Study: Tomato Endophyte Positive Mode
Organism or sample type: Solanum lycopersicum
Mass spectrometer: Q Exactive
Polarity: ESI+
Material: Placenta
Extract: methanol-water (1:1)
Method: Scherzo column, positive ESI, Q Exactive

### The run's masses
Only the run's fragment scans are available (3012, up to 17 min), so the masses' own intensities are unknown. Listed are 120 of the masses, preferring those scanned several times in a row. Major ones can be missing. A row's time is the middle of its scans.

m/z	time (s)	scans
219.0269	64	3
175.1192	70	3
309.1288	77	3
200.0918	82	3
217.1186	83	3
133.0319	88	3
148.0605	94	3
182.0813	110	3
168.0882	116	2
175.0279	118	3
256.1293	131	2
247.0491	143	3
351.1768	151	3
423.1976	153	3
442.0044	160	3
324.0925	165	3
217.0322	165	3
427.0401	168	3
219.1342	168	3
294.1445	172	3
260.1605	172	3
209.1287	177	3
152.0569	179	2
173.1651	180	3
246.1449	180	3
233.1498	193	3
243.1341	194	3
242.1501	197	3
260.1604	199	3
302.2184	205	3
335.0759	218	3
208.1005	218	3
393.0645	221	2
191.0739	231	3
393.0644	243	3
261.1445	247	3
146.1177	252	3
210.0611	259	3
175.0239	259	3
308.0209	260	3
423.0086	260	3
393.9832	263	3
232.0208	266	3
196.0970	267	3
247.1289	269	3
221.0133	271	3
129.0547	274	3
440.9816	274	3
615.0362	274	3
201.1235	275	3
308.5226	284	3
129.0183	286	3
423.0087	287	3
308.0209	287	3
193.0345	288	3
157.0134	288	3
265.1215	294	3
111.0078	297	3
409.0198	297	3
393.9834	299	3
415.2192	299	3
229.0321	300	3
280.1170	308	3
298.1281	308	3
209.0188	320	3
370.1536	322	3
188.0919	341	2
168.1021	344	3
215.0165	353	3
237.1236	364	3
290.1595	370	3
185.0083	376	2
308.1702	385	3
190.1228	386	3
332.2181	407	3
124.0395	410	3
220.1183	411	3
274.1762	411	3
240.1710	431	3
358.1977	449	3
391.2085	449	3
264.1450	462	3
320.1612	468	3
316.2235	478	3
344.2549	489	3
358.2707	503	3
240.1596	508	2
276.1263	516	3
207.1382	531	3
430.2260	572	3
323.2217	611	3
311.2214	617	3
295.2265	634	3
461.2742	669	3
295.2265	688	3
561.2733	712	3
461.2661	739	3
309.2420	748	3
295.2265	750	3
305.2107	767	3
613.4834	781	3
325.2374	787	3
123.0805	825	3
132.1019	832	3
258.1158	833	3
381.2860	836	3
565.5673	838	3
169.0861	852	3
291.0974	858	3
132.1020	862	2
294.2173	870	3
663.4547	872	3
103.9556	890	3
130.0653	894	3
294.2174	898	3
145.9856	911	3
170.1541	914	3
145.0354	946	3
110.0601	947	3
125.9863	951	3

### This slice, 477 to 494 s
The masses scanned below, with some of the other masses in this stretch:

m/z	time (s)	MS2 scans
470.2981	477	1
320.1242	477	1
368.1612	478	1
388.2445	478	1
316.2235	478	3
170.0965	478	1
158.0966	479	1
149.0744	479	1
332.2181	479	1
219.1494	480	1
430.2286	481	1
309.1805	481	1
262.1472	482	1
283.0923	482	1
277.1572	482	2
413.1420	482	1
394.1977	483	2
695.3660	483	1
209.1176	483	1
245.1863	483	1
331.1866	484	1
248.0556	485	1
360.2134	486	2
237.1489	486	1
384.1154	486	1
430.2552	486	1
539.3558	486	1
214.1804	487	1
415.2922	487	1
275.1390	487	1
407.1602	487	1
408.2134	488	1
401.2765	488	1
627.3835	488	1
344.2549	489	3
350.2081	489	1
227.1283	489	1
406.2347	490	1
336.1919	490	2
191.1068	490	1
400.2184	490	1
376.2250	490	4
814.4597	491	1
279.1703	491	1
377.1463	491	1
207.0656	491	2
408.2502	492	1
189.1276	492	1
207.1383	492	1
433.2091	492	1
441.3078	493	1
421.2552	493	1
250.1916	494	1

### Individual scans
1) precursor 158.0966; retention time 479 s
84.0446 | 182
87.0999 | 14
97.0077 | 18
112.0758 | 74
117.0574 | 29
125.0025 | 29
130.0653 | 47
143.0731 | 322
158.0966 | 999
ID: Tentative composition C11H12N+. (p = 0.65).
Peak assignments: 130.0653: C9H8N+ (loss of C2H4); 143.0731: C10H9N+•; 158.0966: precursor

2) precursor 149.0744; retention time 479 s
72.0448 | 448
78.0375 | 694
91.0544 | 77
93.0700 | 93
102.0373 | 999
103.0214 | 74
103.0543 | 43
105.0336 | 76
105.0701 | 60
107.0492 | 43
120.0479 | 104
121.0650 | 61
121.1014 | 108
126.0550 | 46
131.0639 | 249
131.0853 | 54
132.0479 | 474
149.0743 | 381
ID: [M+H]+ of C5H12N2OS, probably 3-amino-N-(2-sulfanylethyl)propanamide, NCCC(=O)NCCS. (p = 0.73).
Peak assignments: 72.0448: C3H6NO+ (loss of C2H7NS); 78.0375: C2H8NS+ (loss of C3H5NO); 102.0373: C4H8NS+ (loss of CH5NO); 103.0214: C4H7OS+ (loss of CH6N2); 120.0479: C4H10NOS+ (loss of CH3N); 131.0639: C5H11N2S+ (loss of H2O); 132.0479: C5H10NOS+ (loss of NH3); 149.0743: precursor
Chance of each structure for C5H12N2OS [M+H]+: 3-amino-N-(2-sulfanylethyl)propanamide, NCCC(=O)NCCS: 0.73; S-(2-aminoethyl) 3-aminopropanethioate, NCCSC(=O)CCN: 0.05; something else: 0.22

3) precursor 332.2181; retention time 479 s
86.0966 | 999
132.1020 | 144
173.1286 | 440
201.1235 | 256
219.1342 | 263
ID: Ion C15H30N3O5+, likely [M+H]+ of C15H29N3O5; structure open. (p = 1.00).
Peak assignments: 86.0966: C5H12N+; 132.1020: C6H14NO2+; 173.1286: C8H17N2O2+; 201.1235: C9H17N2O3+; 219.1342: C9H19N2O4+
Chance of each structure for C15H29N3O5 [M+H]+: Ile-Ser-Ile, CCC(C)C(N)C(=O)NC(CO)C(=O)NC(C(=O)O)C(C)CC: 0.11; Leu-Ser-Leu, CC(C)CC(N)C(=O)NC(CO)C(=O)NC(CC(C)C)C(=O)O: 0.06; Ile-Ser-Leu, CCC(C)C(N)C(=O)NC(CO)C(=O)NC(CC(C)C)C(=O)O: 0.04; Leu-Ser-Ile, CCC(C)C(NC(=O)C(CO)NC(=O)C(N)CC(C)C)C(=O)O: 0.04; something else: 0.75

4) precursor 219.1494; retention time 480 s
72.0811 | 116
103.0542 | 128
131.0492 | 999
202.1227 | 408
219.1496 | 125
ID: Tentatively Cinnamoyl putrescin, NCCCCNC(=O)C=Cc1ccccc1 (C13H18N2O, [M+H]+). (p = 0.67). Class: Cinnamic acids and derivatives.
Peak assignments: 72.0811: C4H10N+; 103.0542: C8H7+; 131.0492: C9H7O+ (loss of C4H12N2); 202.1227: C13H16NO+ (loss of NH3); 219.1496: precursor
Chance of each structure for C13H18N2O [M+H]+: Cinnamoyl putrescin, NCCCCNC(=O)C=Cc1ccccc1: 0.67; something else: 0.33

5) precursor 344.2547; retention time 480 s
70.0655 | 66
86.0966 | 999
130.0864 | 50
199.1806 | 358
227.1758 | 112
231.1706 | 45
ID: Ion C17H34N3O4+, likely [M+H]+ of C17H33N3O4; structure open. (p = 0.99).
Peak assignments: 70.0655: C4H8N+; 86.0966: C5H12N+; 130.0864: C6H12NO2+; 199.1806: C11H23N2O+; 227.1758: C12H23N2O2+; 231.1706: C11H23N2O3+
Chance of each structure for C17H33N3O4 [M+H]+: Ile-Ile-Val, CCC(C)C(N)C(=O)NC(C(=O)NC(C(=O)O)C(C)C)C(C)CC: 0.18; Leu-Ile-Val, CCC(C)C(NC(=O)C(N)CC(C)C)C(=O)NC(C(=O)O)C(C)C: 0.07; Ile-Leu-Val, CCC(C)C(N)C(=O)NC(CC(C)C)C(=O)NC(C(=O)O)C(C)C: 0.07; Leu-Leu-Val, CC(C)CC(N)C(=O)NC(CC(C)C)C(=O)NC(C(=O)O)C(C)C: 0.05; something else: 0.63

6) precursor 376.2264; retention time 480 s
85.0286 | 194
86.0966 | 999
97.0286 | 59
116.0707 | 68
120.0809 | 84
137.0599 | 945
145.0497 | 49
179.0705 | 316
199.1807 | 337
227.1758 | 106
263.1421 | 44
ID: Ranked ion formulas (unconfirmed): C17H34N3O4S+, score 0.56. Top candidate: [M+H]+ of C17H33N3O4S. Under C17H34N3O4S+: fragment formulas: 263.1421 C11H23N2O3S+, 227.1758 C12H23N2O2+, 199.1807 C11H23N2O+, 179.0705 C10H11O3+, 145.0497 C6H9O4+, 137.0599 C8H9O2+, 120.0809 C8H10N+, 116.0707 C5H10NO2+, 97.0286 C5H5O2+, 86.0966 C5H12N+, 85.0286 C4H5O2+.

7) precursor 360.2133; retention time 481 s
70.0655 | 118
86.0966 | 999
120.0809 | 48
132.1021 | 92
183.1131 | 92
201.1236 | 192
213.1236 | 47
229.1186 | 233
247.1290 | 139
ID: Ion C16H30N3O6+, likely [M+H]+ of C16H29N3O6; structure open. (p = 1.00).
Peak assignments: 70.0655: C4H8N+; 86.0966: C5H12N+; 120.0809: C8H10N+; 132.1021: C6H14NO2+; 183.1131: C9H15N2O2+; 201.1236: C9H17N2O3+; 213.1236: C10H17N2O3+; 229.1186: C10H17N2O4+; 247.1290: C10H19N2O5+
Chance of each structure for C16H29N3O6 [M+H]+: Ile-Asp-Ile, CCC(C)C(N)C(=O)NC(CC(=O)O)C(=O)NC(C(=O)O)C(C)CC: 0.13; Leu-Asp-Ile, CCC(C)C(NC(=O)C(CC(=O)O)NC(=O)C(N)CC(C)C)C(=O)O: 0.08; Ile-Asp-Leu, CCC(C)C(N)C(=O)NC(CC(=O)O)C(=O)NC(CC(C)C)C(=O)O: 0.06; Leu-Asp-Leu, CC(C)CC(N)C(=O)NC(CC(=O)O)C(=O)NC(CC(C)C)C(=O)O: 0.06; something else: 0.67

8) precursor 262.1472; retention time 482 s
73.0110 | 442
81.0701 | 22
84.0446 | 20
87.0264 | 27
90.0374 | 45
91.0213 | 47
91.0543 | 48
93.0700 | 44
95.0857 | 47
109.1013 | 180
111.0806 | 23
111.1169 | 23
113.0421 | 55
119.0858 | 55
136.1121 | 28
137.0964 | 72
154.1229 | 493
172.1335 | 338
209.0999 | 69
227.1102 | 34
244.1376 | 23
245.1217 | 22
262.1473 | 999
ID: Ion formula C12H24NO3S+; adduct and structure open. (p = 0.94).
Peak assignments: 73.0110: C3H5S+; 81.0701: C6H9+; 84.0446: C4H6NO+; 87.0264: C4H7S+; 90.0374: C3H8NS+; 91.0213: C3H7OS+; 91.0543: C7H7+; 93.0700: C7H9+; 95.0857: C7H11+; 109.1013: C8H13+; 111.0806: C7H11O+; 111.1169: C8H15+; 113.0421: C6H9S+; 119.0858: C9H11+; 136.1121: C9H14N+; 137.0964: C9H13O+; 154.1229: C9H16NO+; 172.1335: C9H18NO2+ (loss of C3H6OS); 209.0999: C12H17OS+ (loss of 2 H2O + NH3); 227.1102: C12H19O2S+ (loss of H2O + NH3); 244.1376: C12H22NO2S+ (loss of H2O); 245.1217: C12H21O3S+ (loss of NH3); 262.1473: precursor

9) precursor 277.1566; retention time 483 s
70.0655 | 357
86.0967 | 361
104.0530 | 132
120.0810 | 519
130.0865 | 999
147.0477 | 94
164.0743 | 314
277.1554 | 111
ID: Ion C15H21N2O3+, likely [M+H]+ of C15H20N2O3; structure open. (p = 0.94). Class: Carboxylic acids and derivatives.
Peak assignments: 70.0655: C4H8N+; 86.0967: C5H12N+; 120.0810: C8H10N+; 130.0865: C6H12NO2+; 277.1554: precursor
Chance of each structure for C15H20N2O3 [M+H]+: COC(=O)C1CCCN1C(=O)C(N)Cc1ccccc1 (in silico): 0.14; something else: 0.86

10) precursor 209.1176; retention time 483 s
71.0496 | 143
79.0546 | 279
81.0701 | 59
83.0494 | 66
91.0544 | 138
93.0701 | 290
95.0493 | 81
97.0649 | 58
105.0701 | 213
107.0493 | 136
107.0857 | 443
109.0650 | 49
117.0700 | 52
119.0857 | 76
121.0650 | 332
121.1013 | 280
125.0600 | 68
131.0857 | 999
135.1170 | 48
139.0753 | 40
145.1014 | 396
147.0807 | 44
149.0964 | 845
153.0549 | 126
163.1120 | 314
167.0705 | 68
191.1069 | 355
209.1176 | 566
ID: Tentatively 12-hydroxyjasmonic acid, O=C(O)CC1CCC(=O)C1CC=CCCO or a related isomer (C12H18O4, [M+H-H2O]+). (p = 0.65).
Peak assignments: 71.0496: C4H7O+; 79.0546: C6H7+; 81.0701: C6H9+; 83.0494: C5H7O+; 91.0544: C7H7+; 93.0701: C7H9+; 95.0493: C6H7O+; 97.0649: C6H9O+; 105.0701: C8H9+; 107.0493: C7H7O+; 107.0857: C8H11+; 109.0650: C7H9O+; 117.0700: C9H9+ (loss of C3H8O3); 119.0857: C9H11+ (loss of C3H6O3); 121.0650: C8H9O+ (loss of C4H8O2); 121.1013: C9H13+ (loss of C3H4O3); 125.0600: C7H9O2+ (loss of C5H8O); 131.0857: C10H11+ (loss of C2H6O3); 135.1170: C10H15+ (loss of C2H2O3); 139.0753: C8H11O2+ (loss of C4H6O); 145.1014: C11H13+ (loss of CH2O2 + H2O); 147.0807: C10H11O+ (loss of C2H6O2); 149.0964: C10H13O+ (loss of C2H4O2); 153.0549: C8H9O3+ (loss of C4H8); 163.1120: C11H15O+ (loss of CH2O2); 167.0705: C9H11O3+ (loss of C3H6); 191.1069: C12H15O2+ (loss of H2O); 209.1176: precursor
Chance of each structure for C12H18O4 [M+H-H2O]+: 12-hydroxyjasmonic acid, O=C(O)CC1CCC(=O)C1CC=CCCO: 0.23; 4'-hydroxyjasmonic acid, CC(O)C=CCC1C(=O)CCC1CC(=O)O: 0.06; something else: 0.71

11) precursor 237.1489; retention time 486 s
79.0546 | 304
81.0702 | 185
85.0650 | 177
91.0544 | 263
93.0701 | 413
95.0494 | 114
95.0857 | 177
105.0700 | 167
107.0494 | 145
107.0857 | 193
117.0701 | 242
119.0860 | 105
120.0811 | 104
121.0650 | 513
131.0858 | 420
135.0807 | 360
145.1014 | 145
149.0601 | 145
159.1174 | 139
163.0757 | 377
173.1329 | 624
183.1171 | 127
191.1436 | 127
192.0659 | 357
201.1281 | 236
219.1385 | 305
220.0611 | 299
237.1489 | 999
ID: Precursor loses H2O to 219.1385, 2 H2O to 201.1281, 3 H2O to 183.1171, CH2O2 + H2O to 173.1329. By mass alone: 173.1329 C13H17+, 159.1174 C12H15+, 145.1014 C11H13+, 135.0807 C9H11O+, 131.0858 C10H11+, 121.0650 C8H9O+, 119.0860 C9H11+, 117.0701 C9H9+, 107.0857 C8H11+, 107.0494 C7H7O+, 105.0700 C8H9+, 95.0857 C7H11+, 95.0494 C6H7O+, 93.0701 C7H9+, 91.0544 C7H7+, 85.0650 C5H9O+, 81.0702 C6H9+, 79.0546 C6H7+. Commonly read as 91.0544 (benzyl or tropylium), though other structures fit.

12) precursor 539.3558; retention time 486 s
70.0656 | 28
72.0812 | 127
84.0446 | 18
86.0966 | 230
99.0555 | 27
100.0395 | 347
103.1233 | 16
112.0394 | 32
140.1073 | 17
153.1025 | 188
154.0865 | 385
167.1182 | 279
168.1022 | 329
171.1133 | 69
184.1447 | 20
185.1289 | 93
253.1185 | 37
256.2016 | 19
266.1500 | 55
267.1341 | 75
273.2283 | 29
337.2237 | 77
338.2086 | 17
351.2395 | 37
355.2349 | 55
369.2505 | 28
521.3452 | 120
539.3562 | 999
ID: Ion C26H47N6O6+, likely [M+H]+ of C26H46N6O6; structure open. (p = 0.91). Class: Lactams.
Peak assignments: 70.0656: C4H8N+; 72.0812: C4H10N+; 84.0446: C4H6NO+; 86.0966: C5H12N+; 99.0555: C4H7N2O+; 100.0395: C4H6NO2+; 103.1233: C5H15N2+; 112.0394: C5H6NO2+; 140.1073: C8H14NO+; 153.1025: C8H13N2O+; 154.0865: C8H12NO2+; 167.1182: C9H15N2O+; 168.1022: C9H14NO2+; 171.1133: C8H15N2O2+; 184.1447: C9H18N3O+; 185.1289: C9H17N2O2+; 253.1185: C12H17N2O4+; 256.2016: C13H26N3O2+; 266.1500: C13H20N3O3+; 267.1341: C13H19N2O4+; 273.2283: C13H29N4O2+; 337.2237: C17H29N4O3+; 338.2086: C17H28N3O4+; 351.2395: C18H31N4O3+; 355.2349: C17H31N4O4+; 369.2505: C18H33N4O4+; 521.3452: C26H45N6O5+ (loss of H2O); 539.3562: precursor
Chance of each structure for C26H46N6O6 [M+H]+: O=C1CCC(=O)NCCCCCNC(=O)CCC(=O)NCCCCNC(=O)CCC(=O)NCCCCCN1 (in silico): 0.19; something else: 0.81

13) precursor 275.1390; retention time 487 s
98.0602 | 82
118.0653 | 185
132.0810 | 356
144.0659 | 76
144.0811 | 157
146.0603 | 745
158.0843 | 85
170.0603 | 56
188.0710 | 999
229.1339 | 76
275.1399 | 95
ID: Tentatively 3-(1H-indol-3-yl)-2-(2-methylpropanamido)propanoic acid, CC(C)C(=O)NC(Cc1c[nH]c2ccccc12)C(=O)O or a related isomer (C15H18N2O3, [M+H]+). (p = 0.52). Class: Indoles and derivatives.
Peak assignments: 98.0602: C5H8NO+; 118.0653: C8H8N+; 132.0810: C9H10N+; 144.0659: C6H10NO3+; 144.0811: C10H10N+; 146.0603: C9H8NO+; 170.0603: C11H8NO+; 188.0710: C11H10NO2+ (loss of C4H9NO); 229.1339: C14H17N2O+ (loss of CH2O2); 275.1399: precursor

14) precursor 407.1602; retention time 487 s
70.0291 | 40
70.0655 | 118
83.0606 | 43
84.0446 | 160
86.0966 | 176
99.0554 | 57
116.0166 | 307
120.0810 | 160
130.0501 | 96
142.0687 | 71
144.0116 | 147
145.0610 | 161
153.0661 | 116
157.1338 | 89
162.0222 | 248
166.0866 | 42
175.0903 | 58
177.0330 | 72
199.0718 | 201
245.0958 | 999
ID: Tentative composition C15H27N4O7S+. (p = 0.53).
Peak assignments: 70.0291: C3H4NO+; 70.0655: C4H8N+; 83.0606: C4H7N2+; 84.0446: C4H6NO+; 86.0966: C5H12N+; 99.0554: C4H7N2O+; 116.0166: C4H6NOS+; 120.0810: C8H10N+; 130.0501: C5H8NO3+; 142.0687: C7H12NS+; 144.0116: C5H6NO2S+; 145.0610: C5H9N2O3+; 153.0661: C7H9N2O2+; 157.1338: C8H17N2O+; 162.0222: C5H8NO3S+; 166.0866: C9H12NO2+; 175.0903: C7H15N2OS+; 199.0718: C8H11N2O4+; 245.0958: C10H17N2O3S+

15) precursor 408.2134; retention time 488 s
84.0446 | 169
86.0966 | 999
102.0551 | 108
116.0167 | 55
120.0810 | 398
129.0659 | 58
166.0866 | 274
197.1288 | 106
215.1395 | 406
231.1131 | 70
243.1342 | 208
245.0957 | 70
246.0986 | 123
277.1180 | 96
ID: Tentatively Ile-Glu-Phe, CCC(C)C(N)C(=O)NC(CCC(=O)O)C(=O)NC(Cc1ccccc1)C(=O)O or a related isomer (C20H29N3O6, [M+H]+). (p = 0.52).
Peak assignments: 84.0446: C4H6NO+; 86.0966: C5H12N+; 102.0551: C4H8NO2+; 120.0810: C8H10N+; 129.0659: C5H9N2O2+; 166.0866: C9H12NO2+; 197.1288: C10H17N2O2+; 215.1395: C10H19N2O3+; 231.1131: C13H15N2O2+; 243.1342: C11H19N2O4+; 245.0957: C18H13O+; 246.0986: C10H16NO6+; 277.1180: C14H17N2O4+
Chance of each structure for C20H29N3O6 [M+H]+: Ile-Glu-Phe, CCC(C)C(N)C(=O)NC(CCC(=O)O)C(=O)NC(Cc1ccccc1)C(=O)O: 0.34; Leu-Glu-Phe, CC(C)CC(N)C(=O)NC(CCC(=O)O)C(=O)NC(Cc1ccccc1)C(=O)O: 0.09; Glu-Ile-Phe, CCC(C)C(NC(=O)C(N)CCC(=O)O)C(=O)NC(Cc1ccccc1)C(=O)O: 0.04; something else: 0.53

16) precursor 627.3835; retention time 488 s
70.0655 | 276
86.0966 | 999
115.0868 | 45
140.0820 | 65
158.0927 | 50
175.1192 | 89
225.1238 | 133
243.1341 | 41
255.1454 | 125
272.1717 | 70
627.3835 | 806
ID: Tentative composition C28H51N8O8+. (p = 0.81).
Peak assignments: 70.0655: C4H8N+; 86.0966: C5H12N+; 115.0868: C5H11N2O+; 140.0820: C6H10N3O+; 158.0927: C6H12N3O2+; 175.1192: C6H15N4O2+; 225.1238: C11H17N2O3+; 243.1341: C11H19N2O4+; 272.1717: C11H22N5O3+; 627.3835: precursor

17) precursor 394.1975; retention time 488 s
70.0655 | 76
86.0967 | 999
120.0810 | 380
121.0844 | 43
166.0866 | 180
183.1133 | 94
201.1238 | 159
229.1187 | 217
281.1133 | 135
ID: Ion C19H28N3O6+, likely [M+H]+ of C19H27N3O6; structure open. (p = 0.99).
Peak assignments: 70.0655: C4H8N+; 86.0967: C5H12N+; 120.0810: C8H10N+; 166.0866: C9H12NO2+; 183.1133: C9H15N2O2+; 201.1238: C9H17N2O3+; 229.1187: C10H17N2O4+; 281.1133: C13H17N2O5+

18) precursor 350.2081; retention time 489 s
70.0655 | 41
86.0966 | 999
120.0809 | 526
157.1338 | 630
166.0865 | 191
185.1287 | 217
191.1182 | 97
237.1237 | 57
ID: [M+H]+ of C18H27N3O4; probably Ile-Ala-Phe, CCC(C)C(N)C(=O)NC(C)C(=O)NC(Cc1ccccc1)C(=O)O or a near isomer. (p = 0.73). Class: Polypeptides.
Peak assignments: 70.0655: C4H8N+; 86.0966: C5H12N+; 120.0809: C8H10N+; 157.1338: C8H17N2O+; 166.0865: C9H12NO2+; 185.1287: C9H17N2O2+; 191.1182: C11H15N2O+; 237.1237: C12H17N2O3+

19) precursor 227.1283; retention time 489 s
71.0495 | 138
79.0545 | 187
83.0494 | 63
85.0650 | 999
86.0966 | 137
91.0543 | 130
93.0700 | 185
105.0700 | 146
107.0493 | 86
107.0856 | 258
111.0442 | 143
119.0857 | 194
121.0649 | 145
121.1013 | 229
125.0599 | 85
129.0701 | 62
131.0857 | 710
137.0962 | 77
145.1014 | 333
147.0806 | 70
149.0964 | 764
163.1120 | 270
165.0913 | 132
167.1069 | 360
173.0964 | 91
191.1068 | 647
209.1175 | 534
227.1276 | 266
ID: Precursor loses H2O to 209.1175, 2 H2O to 191.1068, C2H4O2 to 167.1069, CH2O2 + H2O to 163.1120. By mass alone: 163.1120 C11H15O+, 149.0964 C10H13O+, 137.0962 C9H13O+, 125.0599 C7H9O2+, 121.1013 C9H13+, 121.0649 C8H9O+, 119.0857 C9H11+, 111.0442 C6H7O2+, 107.0856 C8H11+, 107.0493 C7H7O+, 105.0700 C8H9+, 93.0700 C7H9+, 91.0543 C7H7+, 86.0966 C5H12N+, 85.0650 C5H9O+, 83.0494 C5H7O+, 79.0545 C6H7+, 71.0495 C4H7O+.

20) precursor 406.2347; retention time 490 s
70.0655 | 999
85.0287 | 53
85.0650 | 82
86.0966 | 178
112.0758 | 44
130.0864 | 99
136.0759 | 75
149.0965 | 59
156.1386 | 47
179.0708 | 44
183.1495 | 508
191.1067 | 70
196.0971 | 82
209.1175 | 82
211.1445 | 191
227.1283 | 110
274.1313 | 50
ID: Ion C21H32N3O5+, likely [M+H]+ of C21H31N3O5; structure open. (p = 1.00).
Peak assignments: 70.0655: C4H8N+; 85.0287: C4H5O2+; 85.0650: C5H9O+; 86.0966: C5H12N+; 112.0758: C6H10NO+; 130.0864: C6H12NO2+; 136.0759: C8H10NO+; 149.0965: C10H13O+; 156.1386: C9H18NO+; 179.0708: C10H11O3+; 183.1495: C10H19N2O+; 191.1067: C12H15O2+; 196.0971: C10H14NO3+; 209.1175: C12H17O3+; 211.1445: C11H19N2O2+; 227.1283: C12H19O4+

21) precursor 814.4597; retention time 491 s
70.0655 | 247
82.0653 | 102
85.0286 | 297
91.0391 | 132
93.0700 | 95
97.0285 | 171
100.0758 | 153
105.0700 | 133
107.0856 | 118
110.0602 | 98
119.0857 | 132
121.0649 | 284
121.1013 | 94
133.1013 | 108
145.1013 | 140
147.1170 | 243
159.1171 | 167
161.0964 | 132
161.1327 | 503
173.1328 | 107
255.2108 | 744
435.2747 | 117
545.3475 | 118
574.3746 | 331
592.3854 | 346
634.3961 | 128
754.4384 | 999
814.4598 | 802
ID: Ion C41H68NO15+, likely [M+H]+ of C41H67NO15; structure open. (p = 0.75). Class: Steroids and steroid derivatives.
Peak assignments: 70.0655: C4H8N+; 82.0653: C5H8N+; 85.0286: C4H5O2+; 91.0391: C3H7O3+; 93.0700: C7H9+; 97.0285: C5H5O2+; 100.0758: C5H10NO+; 105.0700: C8H9+; 107.0856: C8H11+; 110.0602: C6H8NO+; 119.0857: C9H11+; 121.0649: C8H9O+; 121.1013: C9H13+; 133.1013: C10H13+; 145.1013: C11H13+; 147.1170: C11H15+; 159.1171: C12H15+; 161.0964: C11H13O+; 161.1327: C12H17+; 173.1328: C13H17+; 255.2108: C19H27+; 435.2747: C25H39O6+; 545.3475: C32H49O7+; 574.3746: C33H52NO7+; 592.3854: C33H54NO8+; 634.3961: C35H56NO9+; 754.4384: C39H64NO13+ (loss of C2H4O2); 814.4598: precursor

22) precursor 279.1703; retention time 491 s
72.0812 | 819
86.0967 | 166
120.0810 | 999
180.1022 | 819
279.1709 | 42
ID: Tentatively COC(=O)C(Cc1ccccc1)NC(=O)C(N)C(C)C or a related isomer (C15H22N2O3, [M+H]+). (p = 0.59). Class: Carboxylic acids and derivatives.
Peak assignments: 72.0812: C4H10N+; 86.0967: C5H12N+; 120.0810: C8H10N+; 180.1022: C10H14NO2+ (loss of C5H9NO); 279.1709: precursor

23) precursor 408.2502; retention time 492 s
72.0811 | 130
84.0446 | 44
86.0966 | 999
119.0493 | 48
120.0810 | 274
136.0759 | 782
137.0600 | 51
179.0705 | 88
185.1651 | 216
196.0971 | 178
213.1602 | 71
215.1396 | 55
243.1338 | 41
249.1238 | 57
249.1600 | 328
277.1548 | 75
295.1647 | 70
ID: Ion C21H34N3O5+, likely [M+H]+ of C21H33N3O5; structure open. (p = 1.00). Class: Polypeptides.
Peak assignments: 72.0811: C4H10N+; 84.0446: C4H6NO+; 86.0966: C5H12N+; 119.0493: C8H7O+; 120.0810: C8H10N+; 136.0759: C8H10NO+; 137.0600: C8H9O2+; 179.0705: C10H11O3+; 185.1651: C10H21N2O+; 196.0971: C10H14NO3+; 213.1602: C11H21N2O2+; 215.1396: C10H19N2O3+; 243.1338: C11H19N2O4+; 249.1238: C13H17N2O3+; 249.1600: C14H21N2O2+; 277.1548: C15H21N2O3+; 295.1647: C15H23N2O4+

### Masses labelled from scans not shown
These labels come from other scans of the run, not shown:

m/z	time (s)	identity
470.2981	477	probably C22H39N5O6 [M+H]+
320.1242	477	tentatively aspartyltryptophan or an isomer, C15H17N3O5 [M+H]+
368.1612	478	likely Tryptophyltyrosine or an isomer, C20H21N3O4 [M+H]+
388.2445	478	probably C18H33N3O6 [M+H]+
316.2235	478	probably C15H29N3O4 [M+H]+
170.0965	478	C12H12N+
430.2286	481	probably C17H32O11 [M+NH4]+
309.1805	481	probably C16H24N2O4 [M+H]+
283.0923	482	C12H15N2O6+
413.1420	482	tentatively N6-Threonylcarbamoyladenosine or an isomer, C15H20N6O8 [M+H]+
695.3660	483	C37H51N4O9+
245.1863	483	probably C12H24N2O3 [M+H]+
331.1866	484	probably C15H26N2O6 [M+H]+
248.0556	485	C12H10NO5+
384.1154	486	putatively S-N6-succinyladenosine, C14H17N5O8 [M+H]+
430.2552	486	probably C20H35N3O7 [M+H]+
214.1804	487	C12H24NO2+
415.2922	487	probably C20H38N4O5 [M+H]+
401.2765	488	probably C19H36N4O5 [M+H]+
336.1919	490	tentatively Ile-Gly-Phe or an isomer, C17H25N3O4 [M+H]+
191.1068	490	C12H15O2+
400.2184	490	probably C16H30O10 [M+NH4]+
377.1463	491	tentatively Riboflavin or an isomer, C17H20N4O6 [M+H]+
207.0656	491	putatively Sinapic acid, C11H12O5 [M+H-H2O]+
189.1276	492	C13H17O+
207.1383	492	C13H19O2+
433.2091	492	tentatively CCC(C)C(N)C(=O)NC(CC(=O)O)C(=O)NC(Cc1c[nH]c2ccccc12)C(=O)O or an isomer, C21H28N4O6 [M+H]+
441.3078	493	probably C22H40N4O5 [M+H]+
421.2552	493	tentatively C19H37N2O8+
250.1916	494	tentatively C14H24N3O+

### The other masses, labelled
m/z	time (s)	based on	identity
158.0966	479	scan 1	tentatively C11H12N+
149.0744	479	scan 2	likely 3-amino-N-(2-sulfanylethyl)propanamide, C5H12N2OS [M+H]+
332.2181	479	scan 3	probably C15H29N3O5 [M+H]+
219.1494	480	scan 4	tentatively Cinnamoyl putrescin, C13H18N2O [M+H]+
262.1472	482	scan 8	C12H24NO3S+
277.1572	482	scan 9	probably C15H20N2O3 [M+H]+
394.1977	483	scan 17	probably C19H27N3O6 [M+H]+
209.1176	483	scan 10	tentatively 12-hydroxyjasmonic acid or an isomer, C12H18O4 [M+H-H2O]+
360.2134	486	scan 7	probably C16H29N3O6 [M+H]+
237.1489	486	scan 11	no label
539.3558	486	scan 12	probably C26H46N6O6 [M+H]+
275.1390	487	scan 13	tentatively 3-(1H-indol-3-yl)-2-(2-methylpropanamido)propanoic acid or an isomer, C15H18N2O3 [M+H]+
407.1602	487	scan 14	tentatively C15H27N4O7S+
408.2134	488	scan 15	tentatively Ile-Glu-Phe or an isomer, C20H29N3O6 [M+H]+
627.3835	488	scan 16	tentatively C28H51N8O8+
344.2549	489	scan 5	probably C17H33N3O4 [M+H]+
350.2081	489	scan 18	likely Ile-Ala-Phe or an isomer, C18H27N3O4 [M+H]+
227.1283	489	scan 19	no label
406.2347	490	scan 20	probably C21H31N3O5 [M+H]+
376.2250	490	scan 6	no label
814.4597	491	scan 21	probably C41H67NO15 [M+H]+
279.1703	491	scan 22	tentatively COC(=O)C(Cc1ccccc1)NC(=O)C(N)C(C)C or an isomer, C15H22N2O3 [M+H]+
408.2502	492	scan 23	probably C21H33N3O5 [M+H]+